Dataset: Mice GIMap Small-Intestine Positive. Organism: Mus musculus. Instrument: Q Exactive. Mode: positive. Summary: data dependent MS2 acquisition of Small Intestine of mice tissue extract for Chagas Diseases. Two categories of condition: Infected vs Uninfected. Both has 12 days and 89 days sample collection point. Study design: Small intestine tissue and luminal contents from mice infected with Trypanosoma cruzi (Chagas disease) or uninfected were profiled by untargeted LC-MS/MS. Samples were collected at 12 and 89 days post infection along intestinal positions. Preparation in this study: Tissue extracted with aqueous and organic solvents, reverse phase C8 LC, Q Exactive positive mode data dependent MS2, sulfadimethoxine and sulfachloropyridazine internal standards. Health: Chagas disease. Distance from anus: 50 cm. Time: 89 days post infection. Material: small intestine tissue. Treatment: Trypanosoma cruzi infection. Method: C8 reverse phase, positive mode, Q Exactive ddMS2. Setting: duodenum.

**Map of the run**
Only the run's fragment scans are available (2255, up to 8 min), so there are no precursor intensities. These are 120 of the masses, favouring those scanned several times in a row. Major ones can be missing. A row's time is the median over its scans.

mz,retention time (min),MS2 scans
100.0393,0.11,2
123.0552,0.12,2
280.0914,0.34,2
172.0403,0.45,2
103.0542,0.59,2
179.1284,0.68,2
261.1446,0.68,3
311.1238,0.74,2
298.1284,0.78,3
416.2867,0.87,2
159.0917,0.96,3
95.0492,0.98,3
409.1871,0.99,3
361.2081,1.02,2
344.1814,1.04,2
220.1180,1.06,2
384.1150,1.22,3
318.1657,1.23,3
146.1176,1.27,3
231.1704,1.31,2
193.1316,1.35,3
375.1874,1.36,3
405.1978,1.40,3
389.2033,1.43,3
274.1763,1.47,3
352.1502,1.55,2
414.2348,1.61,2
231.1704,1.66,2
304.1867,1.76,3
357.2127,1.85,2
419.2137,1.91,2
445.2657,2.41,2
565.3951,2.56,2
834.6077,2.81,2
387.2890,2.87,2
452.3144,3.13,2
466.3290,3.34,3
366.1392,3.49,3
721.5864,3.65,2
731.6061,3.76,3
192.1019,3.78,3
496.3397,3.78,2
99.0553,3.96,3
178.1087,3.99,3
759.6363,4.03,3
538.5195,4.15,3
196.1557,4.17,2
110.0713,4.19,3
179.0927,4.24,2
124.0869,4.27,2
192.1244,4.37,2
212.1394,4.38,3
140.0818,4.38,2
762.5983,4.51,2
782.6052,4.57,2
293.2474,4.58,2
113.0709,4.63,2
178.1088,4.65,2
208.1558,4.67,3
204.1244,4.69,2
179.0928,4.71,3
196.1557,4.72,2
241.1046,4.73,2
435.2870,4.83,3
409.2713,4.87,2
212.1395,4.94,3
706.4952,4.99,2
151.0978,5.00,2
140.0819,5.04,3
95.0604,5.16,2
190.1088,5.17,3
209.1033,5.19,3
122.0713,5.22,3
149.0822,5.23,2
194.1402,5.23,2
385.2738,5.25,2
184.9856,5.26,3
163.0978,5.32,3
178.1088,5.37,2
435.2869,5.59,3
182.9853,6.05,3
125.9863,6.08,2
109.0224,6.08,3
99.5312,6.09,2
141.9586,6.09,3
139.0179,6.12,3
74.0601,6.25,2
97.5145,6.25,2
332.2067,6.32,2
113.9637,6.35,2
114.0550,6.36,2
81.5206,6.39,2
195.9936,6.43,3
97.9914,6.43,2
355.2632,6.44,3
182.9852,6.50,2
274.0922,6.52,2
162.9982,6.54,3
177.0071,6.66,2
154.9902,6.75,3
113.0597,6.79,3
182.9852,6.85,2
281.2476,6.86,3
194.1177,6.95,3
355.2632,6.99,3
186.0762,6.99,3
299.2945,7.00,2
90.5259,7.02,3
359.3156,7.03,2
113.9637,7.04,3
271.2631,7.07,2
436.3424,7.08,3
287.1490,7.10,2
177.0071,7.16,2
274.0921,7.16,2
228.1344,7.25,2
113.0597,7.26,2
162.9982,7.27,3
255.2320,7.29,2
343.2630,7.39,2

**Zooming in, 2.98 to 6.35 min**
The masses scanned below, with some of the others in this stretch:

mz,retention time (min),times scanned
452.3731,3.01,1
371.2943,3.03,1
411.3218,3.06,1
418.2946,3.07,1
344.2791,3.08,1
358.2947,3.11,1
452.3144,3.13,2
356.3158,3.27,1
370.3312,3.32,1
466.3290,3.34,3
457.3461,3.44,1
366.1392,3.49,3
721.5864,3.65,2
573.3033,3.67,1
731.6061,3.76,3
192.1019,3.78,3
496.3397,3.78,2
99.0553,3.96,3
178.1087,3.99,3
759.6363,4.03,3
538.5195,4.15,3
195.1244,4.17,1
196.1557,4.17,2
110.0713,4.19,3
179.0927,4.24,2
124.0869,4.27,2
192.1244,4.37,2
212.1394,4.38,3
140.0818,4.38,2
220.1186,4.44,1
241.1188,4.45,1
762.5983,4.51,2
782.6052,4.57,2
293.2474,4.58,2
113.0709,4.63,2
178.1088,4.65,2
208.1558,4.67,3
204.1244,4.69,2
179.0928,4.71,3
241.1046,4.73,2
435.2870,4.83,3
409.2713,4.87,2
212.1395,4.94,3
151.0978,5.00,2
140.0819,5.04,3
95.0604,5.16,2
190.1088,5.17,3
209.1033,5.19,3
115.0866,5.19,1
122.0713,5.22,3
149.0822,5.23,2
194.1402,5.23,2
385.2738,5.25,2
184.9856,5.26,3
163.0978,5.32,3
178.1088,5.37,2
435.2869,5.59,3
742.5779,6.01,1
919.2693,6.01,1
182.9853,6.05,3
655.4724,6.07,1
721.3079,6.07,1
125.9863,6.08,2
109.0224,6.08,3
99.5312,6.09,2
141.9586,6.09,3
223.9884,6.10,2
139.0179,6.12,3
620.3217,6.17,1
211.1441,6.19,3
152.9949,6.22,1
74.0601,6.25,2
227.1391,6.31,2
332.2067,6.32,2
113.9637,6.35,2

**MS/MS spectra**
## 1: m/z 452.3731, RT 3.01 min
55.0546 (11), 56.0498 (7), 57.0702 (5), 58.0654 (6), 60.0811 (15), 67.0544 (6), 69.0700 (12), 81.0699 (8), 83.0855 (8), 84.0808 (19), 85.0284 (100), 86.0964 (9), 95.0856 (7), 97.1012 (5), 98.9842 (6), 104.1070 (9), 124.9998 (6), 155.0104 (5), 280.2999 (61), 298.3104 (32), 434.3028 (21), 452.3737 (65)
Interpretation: The ion is C27H50NO4+. Confidence 0.97. Class: Fatty Acyls. This scan alone may not settle the call.
Fragment ions:
m/z 452.3737 precursor
m/z 298.3104 C19H40NO+
m/z 280.2999 C19H38N+
m/z 104.1070 C5H14NO+
m/z 97.1012 C7H13+
m/z 95.0856 C7H11+
m/z 86.0964 C5H12N+
m/z 85.0284 C4H5O2+
m/z 84.0808 C5H10N+
m/z 83.0855 C6H11+
m/z 81.0699 C6H9+
m/z 69.0700 C5H9+
m/z 67.0544 C5H7+
m/z 60.0811 C3H10N+
m/z 58.0654 C3H8N+
m/z 57.0702 C4H9+
m/z 56.0498 C3H6N+
m/z 55.0546 C4H7+

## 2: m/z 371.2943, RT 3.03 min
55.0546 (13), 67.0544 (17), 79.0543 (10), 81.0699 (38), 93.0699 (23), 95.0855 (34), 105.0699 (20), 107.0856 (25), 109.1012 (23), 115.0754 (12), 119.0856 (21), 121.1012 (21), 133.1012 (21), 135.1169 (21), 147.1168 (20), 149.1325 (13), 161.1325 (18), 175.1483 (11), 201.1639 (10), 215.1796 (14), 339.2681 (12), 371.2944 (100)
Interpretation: The ion is C25H39O2+. Confidence 1.00. Class: Steroids and steroid derivatives.
Fragment ions:
m/z 371.2944 precursor
m/z 339.2681 C24H35O+ (loss of CH4O)
m/z 215.1796 C16H23+
m/z 201.1639 C15H21+
m/z 175.1483 C13H19+
m/z 161.1325 C12H17+
m/z 149.1325 C11H17+
m/z 147.1168 C11H15+
m/z 135.1169 C10H15+
m/z 133.1012 C10H13+
m/z 121.1012 C9H13+
m/z 119.0856 C9H11+
m/z 115.0754 C6H11O2+
m/z 109.1012 C8H13+
m/z 107.0856 C8H11+
m/z 105.0699 C8H9+
m/z 95.0855 C7H11+
m/z 93.0699 C7H9+
m/z 81.0699 C6H9+
m/z 79.0543 C6H7+
m/z 67.0544 C5H7+
m/z 55.0546 C4H7+

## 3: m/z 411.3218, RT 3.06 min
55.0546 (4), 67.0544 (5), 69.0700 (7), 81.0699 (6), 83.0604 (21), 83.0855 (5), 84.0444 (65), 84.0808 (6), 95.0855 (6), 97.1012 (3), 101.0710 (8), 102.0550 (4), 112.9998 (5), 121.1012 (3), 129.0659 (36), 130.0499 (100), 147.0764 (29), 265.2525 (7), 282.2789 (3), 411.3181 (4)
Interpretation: C23H43N2O4+; most likely C23H42N2O4 as [M+H]+. No structure assigned. Confidence 0.99. Class: Carboxylic acids and derivatives.
Fragment ions:
m/z 411.3181 precursor
m/z 265.2525 C18H33O+
m/z 147.0764 C5H11N2O3+
m/z 130.0499 C5H8NO3+
m/z 129.0659 C5H9N2O2+
m/z 101.0710 C4H9N2O+
m/z 95.0855 C7H11+
m/z 84.0808 C5H10N+
m/z 84.0444 C4H6NO+
m/z 83.0855 C6H11+
m/z 83.0604 C4H7N2+
m/z 81.0699 C6H9+
m/z 69.0700 C5H9+
m/z 67.0544 C5H7+
m/z 55.0546 C4H7+

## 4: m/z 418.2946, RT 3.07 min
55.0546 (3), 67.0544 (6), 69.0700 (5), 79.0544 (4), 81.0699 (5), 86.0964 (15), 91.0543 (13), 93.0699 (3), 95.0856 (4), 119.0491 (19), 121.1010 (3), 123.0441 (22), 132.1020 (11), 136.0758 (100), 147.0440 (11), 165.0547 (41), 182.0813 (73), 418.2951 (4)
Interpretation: C25H40NO4+; most likely C25H39NO4 as [M+H]+. No structure assigned. Confidence 0.96. Class: Carboxylic acids and derivatives.
Fragment ions:
m/z 418.2951 precursor
m/z 182.0813 C9H12NO3+
m/z 165.0547 C9H9O3+
m/z 147.0440 C9H7O2+
m/z 136.0758 C8H10NO+
m/z 132.1020 C6H14NO2+
m/z 123.0441 C7H7O2+
m/z 119.0491 C8H7O+
m/z 91.0543 C7H7+
m/z 86.0964 C5H12N+
m/z 81.0699 C6H9+
m/z 69.0700 C5H9+
m/z 67.0544 C5H7+

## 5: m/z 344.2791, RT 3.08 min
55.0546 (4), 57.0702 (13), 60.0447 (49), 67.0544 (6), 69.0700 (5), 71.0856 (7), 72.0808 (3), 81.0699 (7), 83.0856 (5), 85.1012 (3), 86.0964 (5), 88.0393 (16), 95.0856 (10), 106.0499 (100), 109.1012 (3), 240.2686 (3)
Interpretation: Neutral formula C19H37NO4 ([M+H]+); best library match Ser-C16:0, SMILES CCCCCCCCCCCCCCCC(=O)NC(CO)C(=O)O. Branching and double-bond position are not determined by this spectrum.
Fragment ions:
m/z 109.1012 C8H13+
m/z 106.0499 C3H8NO3+
m/z 95.0856 C7H11+
m/z 88.0393 C3H6NO2+
m/z 85.1012 C6H13+
m/z 83.0856 C6H11+
m/z 81.0699 C6H9+
m/z 71.0856 C5H11+
m/z 69.0700 C5H9+
m/z 67.0544 C5H7+
m/z 60.0447 C2H6NO+
m/z 57.0702 C4H9+
m/z 55.0546 C4H7+

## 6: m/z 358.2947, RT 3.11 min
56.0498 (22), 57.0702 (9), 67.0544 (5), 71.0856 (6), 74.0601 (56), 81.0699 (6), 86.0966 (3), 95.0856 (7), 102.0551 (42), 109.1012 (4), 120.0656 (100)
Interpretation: C20H39NO4, seen as [M+H]+. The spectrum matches Thr-C16:0, OC(C)C(NC(=O)CCCCCCCCCCCCCCC)C(=O)O (MSI level 2). Alternative with the same formula: CCCCCCCCCCCCCCCC(=O)NC(CCO)C(=O)O.
Fragment ions:
m/z 120.0656 C4H10NO3+
m/z 109.1012 C8H13+
m/z 102.0551 C4H8NO2+
m/z 95.0856 C7H11+
m/z 81.0699 C6H9+
m/z 74.0601 C3H8NO+
m/z 71.0856 C5H11+
m/z 67.0544 C5H7+
m/z 57.0702 C4H9+
m/z 56.0498 C3H6N+

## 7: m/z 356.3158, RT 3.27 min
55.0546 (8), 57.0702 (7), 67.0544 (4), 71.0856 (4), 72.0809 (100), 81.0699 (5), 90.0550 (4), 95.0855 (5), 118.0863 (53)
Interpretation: C21H42NO3+; most likely C21H41NO3 as [M+H]+. No structure assigned. Confidence 0.98. Class: Carboxylic acids and derivatives.
Fragment ions:
m/z 118.0863 C5H12NO2+
m/z 95.0855 C7H11+
m/z 90.0550 C3H8NO2+
m/z 81.0699 C6H9+
m/z 72.0809 C4H10N+
m/z 71.0856 C5H11+
m/z 57.0702 C4H9+
m/z 55.0546 C4H7+

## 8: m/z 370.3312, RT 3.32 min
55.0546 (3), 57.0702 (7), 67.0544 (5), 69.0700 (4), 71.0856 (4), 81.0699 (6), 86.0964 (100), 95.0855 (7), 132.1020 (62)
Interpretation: C22H44NO3+; most likely C22H43NO3 as [M+H]+. No structure assigned. Confidence 0.99.
Fragment ions:
m/z 132.1020 C6H14NO2+
m/z 95.0855 C7H11+
m/z 86.0964 C5H12N+
m/z 81.0699 C6H9+
m/z 71.0856 C5H11+
m/z 69.0700 C5H9+
m/z 67.0544 C5H7+
m/z 57.0702 C4H9+

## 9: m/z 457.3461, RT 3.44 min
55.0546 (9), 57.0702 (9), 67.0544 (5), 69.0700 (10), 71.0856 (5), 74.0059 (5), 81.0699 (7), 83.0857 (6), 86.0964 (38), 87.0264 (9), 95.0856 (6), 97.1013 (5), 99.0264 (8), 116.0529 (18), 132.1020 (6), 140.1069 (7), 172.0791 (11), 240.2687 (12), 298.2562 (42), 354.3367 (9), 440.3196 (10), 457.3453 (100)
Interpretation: C25H49N2O3S+; most likely C25H48N2O3S as [M+H]+. No structure assigned. Confidence 0.91. Class: Carboxylic acids and derivatives.
Fragment ions:
m/z 457.3453 precursor
m/z 440.3196 C25H46NO3S+ (loss of NH3)
m/z 354.3367 C22H44NO2+
m/z 298.2562 C18H36NS+
m/z 240.2687 C16H34N+
m/z 172.0791 C8H14NOS+
m/z 140.1069 C8H14NO+
m/z 132.1020 C6H14NO2+
m/z 116.0529 C5H10NS+
m/z 99.0264 C5H7S+
m/z 97.1013 C7H13+
m/z 95.0856 C7H11+
m/z 87.0264 C4H7S+
m/z 86.0964 C5H12N+
m/z 83.0857 C6H11+
m/z 81.0699 C6H9+
m/z 74.0059 C2H4NS+
m/z 71.0856 C5H11+
m/z 69.0700 C5H9+
m/z 67.0544 C5H7+
m/z 57.0702 C4H9+
m/z 55.0546 C4H7+

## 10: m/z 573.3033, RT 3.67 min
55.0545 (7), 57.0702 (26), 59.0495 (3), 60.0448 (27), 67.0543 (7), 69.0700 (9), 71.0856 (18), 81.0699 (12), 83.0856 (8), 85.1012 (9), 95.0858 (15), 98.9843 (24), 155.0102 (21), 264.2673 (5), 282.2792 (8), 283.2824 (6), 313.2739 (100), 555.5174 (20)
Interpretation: [M+H]+ of LPI 16:0, C25H49O12P. Confidence 0.94.
Fragment ions:
m/z 313.2739 C19H37O3+
m/z 155.0102 C3H8O5P+
m/z 98.9843 H4O4P+
m/z 95.0858 C7H11+
m/z 85.1012 C6H13+
m/z 83.0856 C6H11+
m/z 81.0699 C6H9+
m/z 71.0856 C5H11+
m/z 69.0700 C5H9+
m/z 67.0543 C5H7+
m/z 57.0702 C4H9+
m/z 55.0545 C4H7+

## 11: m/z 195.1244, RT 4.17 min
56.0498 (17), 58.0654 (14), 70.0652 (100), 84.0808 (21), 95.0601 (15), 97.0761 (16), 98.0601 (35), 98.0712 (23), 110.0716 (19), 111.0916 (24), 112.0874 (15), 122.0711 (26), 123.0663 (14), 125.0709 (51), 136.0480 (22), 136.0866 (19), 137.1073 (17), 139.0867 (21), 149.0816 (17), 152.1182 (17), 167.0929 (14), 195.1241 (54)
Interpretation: Tentative composition C9H15N4O+. Another ion of the same compound would help confirm this. Confidence 0.90.
Fragment ions:
m/z 195.1241 precursor
m/z 167.0929 C7H11N4O+ (loss of C2H4)
m/z 152.1182 C8H14N3+ (loss of HNCO)
m/z 149.0816 C7H9N4+ (loss of C2H6O)
m/z 139.0867 C7H11N2O+ (loss of C2H4N2)
m/z 137.1073 C8H13N2+ (loss of CH2N2O)
m/z 136.0866 C7H10N3+ (loss of C2H5NO)
m/z 125.0709 C6H9N2O+ (loss of C3H6N2)
m/z 123.0663 C5H7N4+ (loss of C4H8O)
m/z 122.0711 C6H8N3+ (loss of C3H7NO)
m/z 112.0874 C5H10N3+ (loss of C4H5NO)
m/z 111.0916 C6H11N2+ (loss of C3H4N2O)
m/z 110.0716 C5H8N3+ (loss of C4H7NO)
m/z 98.0712 C4H8N3+ (loss of C5H7NO)
m/z 98.0601 C5H8NO+ (loss of C4H7N3)
m/z 97.0761 C5H9N2+ (loss of C4H6N2O)
m/z 95.0601 C5H7N2+
m/z 84.0808 C5H10N+
m/z 70.0652 C4H8N+
m/z 58.0654 C3H8N+
m/z 56.0498 C3H6N+

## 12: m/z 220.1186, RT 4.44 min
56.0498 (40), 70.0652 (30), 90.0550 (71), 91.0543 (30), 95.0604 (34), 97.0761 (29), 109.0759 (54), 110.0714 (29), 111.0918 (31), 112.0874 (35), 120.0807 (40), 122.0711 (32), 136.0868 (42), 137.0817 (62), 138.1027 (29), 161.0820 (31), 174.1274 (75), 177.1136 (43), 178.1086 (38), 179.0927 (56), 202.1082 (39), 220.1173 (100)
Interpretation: Mass differences fit H2O to 202.1082, C2H2O to 178.1086, HNCO to 177.1136. Fragments with one fitting formula: 174.1274 C12H16N+, 161.0820 C8H9N4+, 138.1027 C7H12N3+, 136.0868 C7H10N3+, 122.0711 C6H8N3+, 112.0874 C5H10N3+, 111.0918 C6H11N2+, 110.0714 C5H8N3+, 109.0759 C6H9N2+, 97.0761 C5H9N2+, 95.0604 C5H7N2+, 90.0550 C3H8NO2+, 70.0652 C4H8N+, 56.0498 C3H6N+. Often a marker: 110.0714 (histidine immonium), 70.0652 (proline immonium); isomers are possible.

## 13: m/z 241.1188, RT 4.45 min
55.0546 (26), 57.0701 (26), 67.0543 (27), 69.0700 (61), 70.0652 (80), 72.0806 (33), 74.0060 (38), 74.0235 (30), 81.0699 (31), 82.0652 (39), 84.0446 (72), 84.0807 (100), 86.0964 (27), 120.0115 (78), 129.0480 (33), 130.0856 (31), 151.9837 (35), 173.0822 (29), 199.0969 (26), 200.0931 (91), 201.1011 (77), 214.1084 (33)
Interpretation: Mass differences fit HCN to 214.1084. Fragments with one fitting formula: 173.0822 C9H9N4+, 86.0964 C5H12N+, 84.0807 C5H10N+, 84.0446 C4H6NO+, 82.0652 C5H8N+, 81.0699 C6H9+, 74.0235 C2H4NO2+, 72.0806 C4H10N+, 70.0652 C4H8N+, 69.0700 C5H9+, 67.0543 C5H7+, 57.0701 C4H9+, 55.0546 C4H7+. Often a marker: 86.0964 (leucine or isoleucine immonium), 84.0807 (lysine or pipecolate immonium), 84.0446 (glutamate or glutamine fragment); isomers are possible.

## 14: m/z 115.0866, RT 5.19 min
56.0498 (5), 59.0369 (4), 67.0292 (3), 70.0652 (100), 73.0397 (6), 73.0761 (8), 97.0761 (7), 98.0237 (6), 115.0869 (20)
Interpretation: Level 3: related to the [M+H]+ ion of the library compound, CCCCNNC(C)=O, with -CH4 (-16.0313 Da). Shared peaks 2, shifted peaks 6. So [M+H]+ of C5H10N2O. The scaffold is a hypothesis.
Fragment ions:
m/z 115.0869 precursor
m/z 73.0397 C2H5N2O+ (loss of C3H6)
m/z 70.0652 C4H8N+ (loss of CH3NO)
m/z 56.0498 C3H6N+ (loss of C2H5NO)

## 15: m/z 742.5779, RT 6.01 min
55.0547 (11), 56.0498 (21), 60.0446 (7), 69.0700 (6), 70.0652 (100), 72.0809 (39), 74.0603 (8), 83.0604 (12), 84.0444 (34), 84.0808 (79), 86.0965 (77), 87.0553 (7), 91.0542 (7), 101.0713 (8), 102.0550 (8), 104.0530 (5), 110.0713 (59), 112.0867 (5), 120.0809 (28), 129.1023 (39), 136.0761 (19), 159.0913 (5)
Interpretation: Fragments with one fitting formula: 159.0913 C10H11N2+, 136.0761 C8H10NO+, 129.1023 C6H13N2O+, 120.0809 C8H10N+, 112.0867 C5H10N3+, 110.0713 C5H8N3+, 102.0550 C4H8NO2+, 101.0713 C4H9N2O+, 91.0542 C7H7+, 87.0553 C3H7N2O+, 86.0965 C5H12N+, 84.0808 C5H10N+, 84.0444 C4H6NO+, 83.0604 C4H7N2+, 74.0603 C3H8NO+, 72.0809 C4H10N+, 70.0652 C4H8N+, 69.0700 C5H9+, 60.0446 C2H6NO+, 56.0498 C3H6N+, 55.0547 C4H7+. Often a marker: 136.0761 (tyrosine immonium), 120.0809 (phenylalanine immonium), 110.0713 (histidine immonium); isomers are possible.

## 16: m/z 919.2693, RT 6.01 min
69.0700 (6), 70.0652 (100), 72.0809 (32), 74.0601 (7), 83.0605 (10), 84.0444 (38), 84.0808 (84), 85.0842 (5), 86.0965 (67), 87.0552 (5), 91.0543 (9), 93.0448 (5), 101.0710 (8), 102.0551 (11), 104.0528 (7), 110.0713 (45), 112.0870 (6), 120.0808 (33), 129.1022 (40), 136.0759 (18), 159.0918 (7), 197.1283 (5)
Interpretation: Fragments with one fitting formula: 159.0918 C10H11N2+, 136.0759 C8H10NO+, 129.1022 C6H13N2O+, 120.0808 C8H10N+, 112.0870 C5H10N3+, 110.0713 C5H8N3+, 102.0551 C4H8NO2+, 101.0710 C4H9N2O+, 93.0448 C5H5N2+, 91.0543 C7H7+, 87.0552 C3H7N2O+, 86.0965 C5H12N+, 84.0808 C5H10N+, 84.0444 C4H6NO+, 83.0605 C4H7N2+, 74.0601 C3H8NO+, 72.0809 C4H10N+, 70.0652 C4H8N+, 69.0700 C5H9+. Often a marker: 136.0759 (tyrosine immonium), 120.0808 (phenylalanine immonium), 110.0713 (histidine immonium); isomers are possible.

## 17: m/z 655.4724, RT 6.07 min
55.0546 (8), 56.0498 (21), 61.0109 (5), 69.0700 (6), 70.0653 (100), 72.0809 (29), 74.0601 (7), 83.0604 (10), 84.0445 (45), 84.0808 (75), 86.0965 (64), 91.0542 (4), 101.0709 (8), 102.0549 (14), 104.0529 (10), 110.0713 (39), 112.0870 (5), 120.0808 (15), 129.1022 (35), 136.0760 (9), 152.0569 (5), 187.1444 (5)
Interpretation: Fragments with one fitting formula: 136.0760 C8H10NO+, 129.1022 C6H13N2O+, 120.0808 C8H10N+, 110.0713 C5H8N3+, 102.0549 C4H8NO2+, 101.0709 C4H9N2O+, 86.0965 C5H12N+, 84.0808 C5H10N+, 84.0445 C4H6NO+, 83.0604 C4H7N2+, 74.0601 C3H8NO+, 72.0809 C4H10N+, 70.0653 C4H8N+, 69.0700 C5H9+, 56.0498 C3H6N+, 55.0546 C4H7+. Often a marker: 120.0808 (phenylalanine immonium), 110.0713 (histidine immonium), 86.0965 (leucine or isoleucine immonium); isomers are possible.

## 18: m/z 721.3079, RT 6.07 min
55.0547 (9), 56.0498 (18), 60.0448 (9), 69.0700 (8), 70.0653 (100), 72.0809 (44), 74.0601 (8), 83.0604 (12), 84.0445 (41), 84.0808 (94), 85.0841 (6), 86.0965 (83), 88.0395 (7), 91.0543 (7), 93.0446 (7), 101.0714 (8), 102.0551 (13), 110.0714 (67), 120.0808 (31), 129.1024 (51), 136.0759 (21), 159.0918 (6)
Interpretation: Ranked ion formulas (unconfirmed): C38H49N4O6S2+, score 0.35. Fragments with one fitting formula: 159.0918 C10H11N2+, 136.0759 C8H10NO+, 129.1024 C6H13N2O+, 120.0808 C8H10N+, 110.0714 C5H8N3+, 102.0551 C4H8NO2+, 101.0714 C4H9N2O+, 93.0446 C5H5N2+, 91.0543 C7H7+, 88.0395 C3H6NO2+, 86.0965 C5H12N+, 84.0808 C5H10N+, 84.0445 C4H6NO+, 83.0604 C4H7N2+, 74.0601 C3H8NO+, 72.0809 C4H10N+, 70.0653 C4H8N+, 69.0700 C5H9+, 60.0448 C2H6NO+, 56.0498 C3H6N+, 55.0547 C4H7+. Often a marker: 136.0759 (tyrosine immonium), 120.0808 (phenylalanine immonium), 110.0714 (histidine immonium); isomers are possible.

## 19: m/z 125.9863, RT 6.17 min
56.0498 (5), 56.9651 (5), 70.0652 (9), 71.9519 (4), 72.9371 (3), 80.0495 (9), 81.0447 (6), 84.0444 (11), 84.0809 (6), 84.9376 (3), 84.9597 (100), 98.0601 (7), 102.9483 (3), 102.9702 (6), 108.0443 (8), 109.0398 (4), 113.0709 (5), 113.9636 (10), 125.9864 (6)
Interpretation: Likely calcium adduct ion: CaC3H4NO2+. Confidence 0.65.

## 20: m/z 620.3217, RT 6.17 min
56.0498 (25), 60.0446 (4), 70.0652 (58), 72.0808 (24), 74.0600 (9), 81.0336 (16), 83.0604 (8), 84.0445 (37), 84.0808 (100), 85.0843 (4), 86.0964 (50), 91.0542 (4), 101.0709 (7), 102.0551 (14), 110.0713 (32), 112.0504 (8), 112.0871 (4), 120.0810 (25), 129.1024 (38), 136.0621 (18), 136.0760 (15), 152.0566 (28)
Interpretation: Fragments with one fitting formula: 136.0760 C8H10NO+, 136.0621 C5H6N5+, 129.1024 C6H13N2O+, 120.0810 C8H10N+, 112.0504 C4H6N3O+, 110.0713 C5H8N3+, 102.0551 C4H8NO2+, 101.0709 C4H9N2O+, 86.0964 C5H12N+, 84.0808 C5H10N+, 84.0445 C4H6NO+, 83.0604 C4H7N2+, 81.0336 C5H5O+, 74.0600 C3H8NO+, 72.0808 C4H10N+, 70.0652 C4H8N+, 56.0498 C3H6N+. Often a marker: 136.0760 (tyrosine immonium), 136.0621 (protonated adenine), 120.0810 (phenylalanine immonium); isomers are possible.

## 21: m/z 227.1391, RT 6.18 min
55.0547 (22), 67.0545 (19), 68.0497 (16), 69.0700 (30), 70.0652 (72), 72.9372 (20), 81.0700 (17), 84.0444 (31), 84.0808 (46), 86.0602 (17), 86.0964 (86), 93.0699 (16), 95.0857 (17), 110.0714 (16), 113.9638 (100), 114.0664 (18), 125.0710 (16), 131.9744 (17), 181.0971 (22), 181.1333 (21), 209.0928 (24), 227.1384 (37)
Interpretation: C11H19N2O3+; most likely C11H18N2O3 as [M+H]+. No structure assigned. Confidence 0.71.
Candidates for C11H18N2O3 [M+H]+, with the chance of each:
0.08 Amobarbital, CCC1(CCC(C)C)C(=O)N=C(O)NC1=O
0.03 cyclo(2-Hydroxy-Pro-Leu), CC(C)CC1NC(=O)C2(O)CCCN2C1=O
0.89 other
Fragment ions:
m/z 227.1384 precursor
m/z 181.1333 C10H17N2O+ (loss of CH2O2)
m/z 181.0971 C9H13N2O2+ (loss of C2H6O)
m/z 125.0710 C6H9N2O+
m/z 95.0857 C7H11+
m/z 93.0699 C7H9+
m/z 86.0964 C5H12N+
m/z 86.0602 C4H8NO+
m/z 84.0808 C5H10N+
m/z 84.0444 C4H6NO+
m/z 81.0700 C6H9+
m/z 70.0652 C4H8N+
m/z 69.0700 C5H9+
m/z 68.0497 C4H6N+
m/z 67.0545 C5H7+
m/z 55.0547 C4H7+

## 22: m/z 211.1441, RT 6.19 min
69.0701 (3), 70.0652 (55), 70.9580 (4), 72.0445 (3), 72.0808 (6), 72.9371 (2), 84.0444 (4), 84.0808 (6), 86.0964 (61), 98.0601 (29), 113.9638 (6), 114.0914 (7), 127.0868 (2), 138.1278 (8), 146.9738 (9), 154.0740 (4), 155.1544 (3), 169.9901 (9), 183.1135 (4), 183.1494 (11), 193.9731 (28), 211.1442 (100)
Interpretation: [M+H]+ of C11H18N2O2; probably Cyclo(proline-leucine), CC(C)CC1NC(=O)C2CCCN2C1=O or a near isomer. Confidence 0.84.
Candidates for C11H18N2O2 [M+H]+, with the chance of each:
0.39 Cyclo(proline-leucine), CC(C)CC1NC(=O)C2CCCN2C1=O
0.61 other
Fragment ions:
m/z 211.1442 precursor
m/z 183.1494 C10H19N2O+ (loss of CO)
m/z 183.1135 C9H15N2O2+ (loss of C2H4)
m/z 155.1544 C9H19N2+ (loss of C2O2)
m/z 138.1278 C9H16N+ (loss of C2H3NO2)
m/z 127.0868 C6H11N2O+ (loss of C5H8O)
m/z 114.0914 C6H12NO+ (loss of C5H7NO)
m/z 98.0601 C5H8NO+
m/z 86.0964 C5H12N+
m/z 84.0808 C5H10N+
m/z 84.0444 C4H6NO+
m/z 72.0808 C4H10N+
m/z 72.0445 C3H6NO+
m/z 70.0652 C4H8N+
m/z 69.0701 C5H9+

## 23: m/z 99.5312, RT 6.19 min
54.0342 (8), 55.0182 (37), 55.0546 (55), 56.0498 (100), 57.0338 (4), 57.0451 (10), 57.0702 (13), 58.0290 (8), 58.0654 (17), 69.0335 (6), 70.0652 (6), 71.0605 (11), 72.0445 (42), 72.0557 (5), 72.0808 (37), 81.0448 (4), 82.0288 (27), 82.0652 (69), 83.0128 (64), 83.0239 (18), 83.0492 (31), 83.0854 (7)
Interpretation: Unassigned.

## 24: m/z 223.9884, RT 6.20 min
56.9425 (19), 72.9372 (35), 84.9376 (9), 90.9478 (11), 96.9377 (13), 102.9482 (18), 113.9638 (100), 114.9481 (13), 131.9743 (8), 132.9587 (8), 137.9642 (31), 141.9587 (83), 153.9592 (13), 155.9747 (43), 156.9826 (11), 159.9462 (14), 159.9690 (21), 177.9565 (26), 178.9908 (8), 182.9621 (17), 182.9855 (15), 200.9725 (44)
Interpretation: Likely inorganic or metal-containing ion. Confidence 0.80.

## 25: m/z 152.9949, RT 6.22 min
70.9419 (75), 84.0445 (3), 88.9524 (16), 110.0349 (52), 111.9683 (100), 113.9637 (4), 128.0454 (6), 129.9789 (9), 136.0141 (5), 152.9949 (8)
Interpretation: Likely inorganic or metal-containing ion. This scan alone may not settle the call. Confidence 0.78.

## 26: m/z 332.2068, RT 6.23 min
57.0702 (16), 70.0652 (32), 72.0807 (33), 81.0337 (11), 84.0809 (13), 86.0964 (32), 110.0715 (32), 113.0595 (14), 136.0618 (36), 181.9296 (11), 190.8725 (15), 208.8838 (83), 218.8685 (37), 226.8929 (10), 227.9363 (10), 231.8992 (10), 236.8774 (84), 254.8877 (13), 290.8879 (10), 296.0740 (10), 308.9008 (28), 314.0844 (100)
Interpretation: Tentative composition C16H30NO6+. This spectrum alone may not be enough to confirm it. Some main peaks are unassigned, so the spectrum may be mixed.

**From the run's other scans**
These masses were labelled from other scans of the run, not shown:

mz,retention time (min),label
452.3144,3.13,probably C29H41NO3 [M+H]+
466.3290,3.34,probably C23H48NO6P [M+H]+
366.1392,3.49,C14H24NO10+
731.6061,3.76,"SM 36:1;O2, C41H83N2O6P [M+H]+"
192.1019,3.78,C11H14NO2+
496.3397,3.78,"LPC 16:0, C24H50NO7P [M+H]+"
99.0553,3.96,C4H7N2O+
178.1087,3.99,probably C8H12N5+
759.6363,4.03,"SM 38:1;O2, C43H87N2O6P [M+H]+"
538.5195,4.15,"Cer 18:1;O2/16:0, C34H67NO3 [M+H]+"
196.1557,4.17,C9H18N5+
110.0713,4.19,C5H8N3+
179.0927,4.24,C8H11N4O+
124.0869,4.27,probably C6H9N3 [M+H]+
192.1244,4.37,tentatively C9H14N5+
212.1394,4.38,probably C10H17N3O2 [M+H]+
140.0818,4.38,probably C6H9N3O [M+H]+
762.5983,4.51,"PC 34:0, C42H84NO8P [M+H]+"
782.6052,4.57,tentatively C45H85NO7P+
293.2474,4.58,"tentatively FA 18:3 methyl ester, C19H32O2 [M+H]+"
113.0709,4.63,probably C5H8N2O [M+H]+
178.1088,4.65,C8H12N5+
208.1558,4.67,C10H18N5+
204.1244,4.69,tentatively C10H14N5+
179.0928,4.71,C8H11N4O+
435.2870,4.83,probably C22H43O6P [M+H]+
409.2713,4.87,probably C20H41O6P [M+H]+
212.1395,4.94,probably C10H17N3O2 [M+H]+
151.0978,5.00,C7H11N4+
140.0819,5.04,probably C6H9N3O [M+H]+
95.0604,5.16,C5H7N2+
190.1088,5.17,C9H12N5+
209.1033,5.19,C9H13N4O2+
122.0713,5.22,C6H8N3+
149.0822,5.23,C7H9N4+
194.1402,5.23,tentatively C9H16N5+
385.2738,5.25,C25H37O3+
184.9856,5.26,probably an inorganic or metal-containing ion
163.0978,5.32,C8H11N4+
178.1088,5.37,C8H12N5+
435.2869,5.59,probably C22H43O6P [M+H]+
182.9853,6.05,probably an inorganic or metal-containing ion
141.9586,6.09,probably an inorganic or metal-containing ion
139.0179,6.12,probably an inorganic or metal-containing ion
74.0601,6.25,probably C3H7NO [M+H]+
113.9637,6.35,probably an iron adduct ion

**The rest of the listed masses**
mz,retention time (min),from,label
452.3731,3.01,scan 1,probably C27H50NO4+
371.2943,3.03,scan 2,C25H39O2+
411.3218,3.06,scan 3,probably C23H42N2O4 [M+H]+
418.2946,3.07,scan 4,probably C25H39NO4 [M+H]+
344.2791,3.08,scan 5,"putatively Ser-C16:0 or an isomer, C19H37NO4 [M+H]+"
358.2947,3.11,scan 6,"putatively Thr-C16:0 or an isomer, C20H39NO4 [M+H]+"
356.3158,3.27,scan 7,probably C21H41NO3 [M+H]+
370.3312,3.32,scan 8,probably C22H43NO3 [M+H]+
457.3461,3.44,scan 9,probably C25H48N2O3S [M+H]+
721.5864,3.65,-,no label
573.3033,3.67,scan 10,"LPI 16:0, C25H49O12P [M+H]+"
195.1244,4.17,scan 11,tentatively C9H15N4O+
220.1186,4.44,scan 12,no label
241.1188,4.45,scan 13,no label
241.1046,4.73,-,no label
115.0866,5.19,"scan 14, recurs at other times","probably C5H10N2O [M+H]+ (perhaps background, or a peak's tail)"
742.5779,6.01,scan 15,no label
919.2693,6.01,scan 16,no label
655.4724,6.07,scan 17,no label
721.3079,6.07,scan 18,no label
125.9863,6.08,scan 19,probably a calcium adduct ion
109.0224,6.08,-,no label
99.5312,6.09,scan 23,no label
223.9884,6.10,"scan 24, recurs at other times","probably an inorganic or metal-containing ion (perhaps background, or a peak's tail)"
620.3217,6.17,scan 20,no label
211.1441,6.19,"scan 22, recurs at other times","likely Cyclo(proline-leucine) or an isomer, C11H18N2O2 [M+H]+ (perhaps background, or a peak's tail)"
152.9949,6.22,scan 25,probably an inorganic or metal-containing ion
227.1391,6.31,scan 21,probably C11H18N2O3 [M+H]+
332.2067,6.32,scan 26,tentatively C16H30NO6+ (the spectrum may be mixed)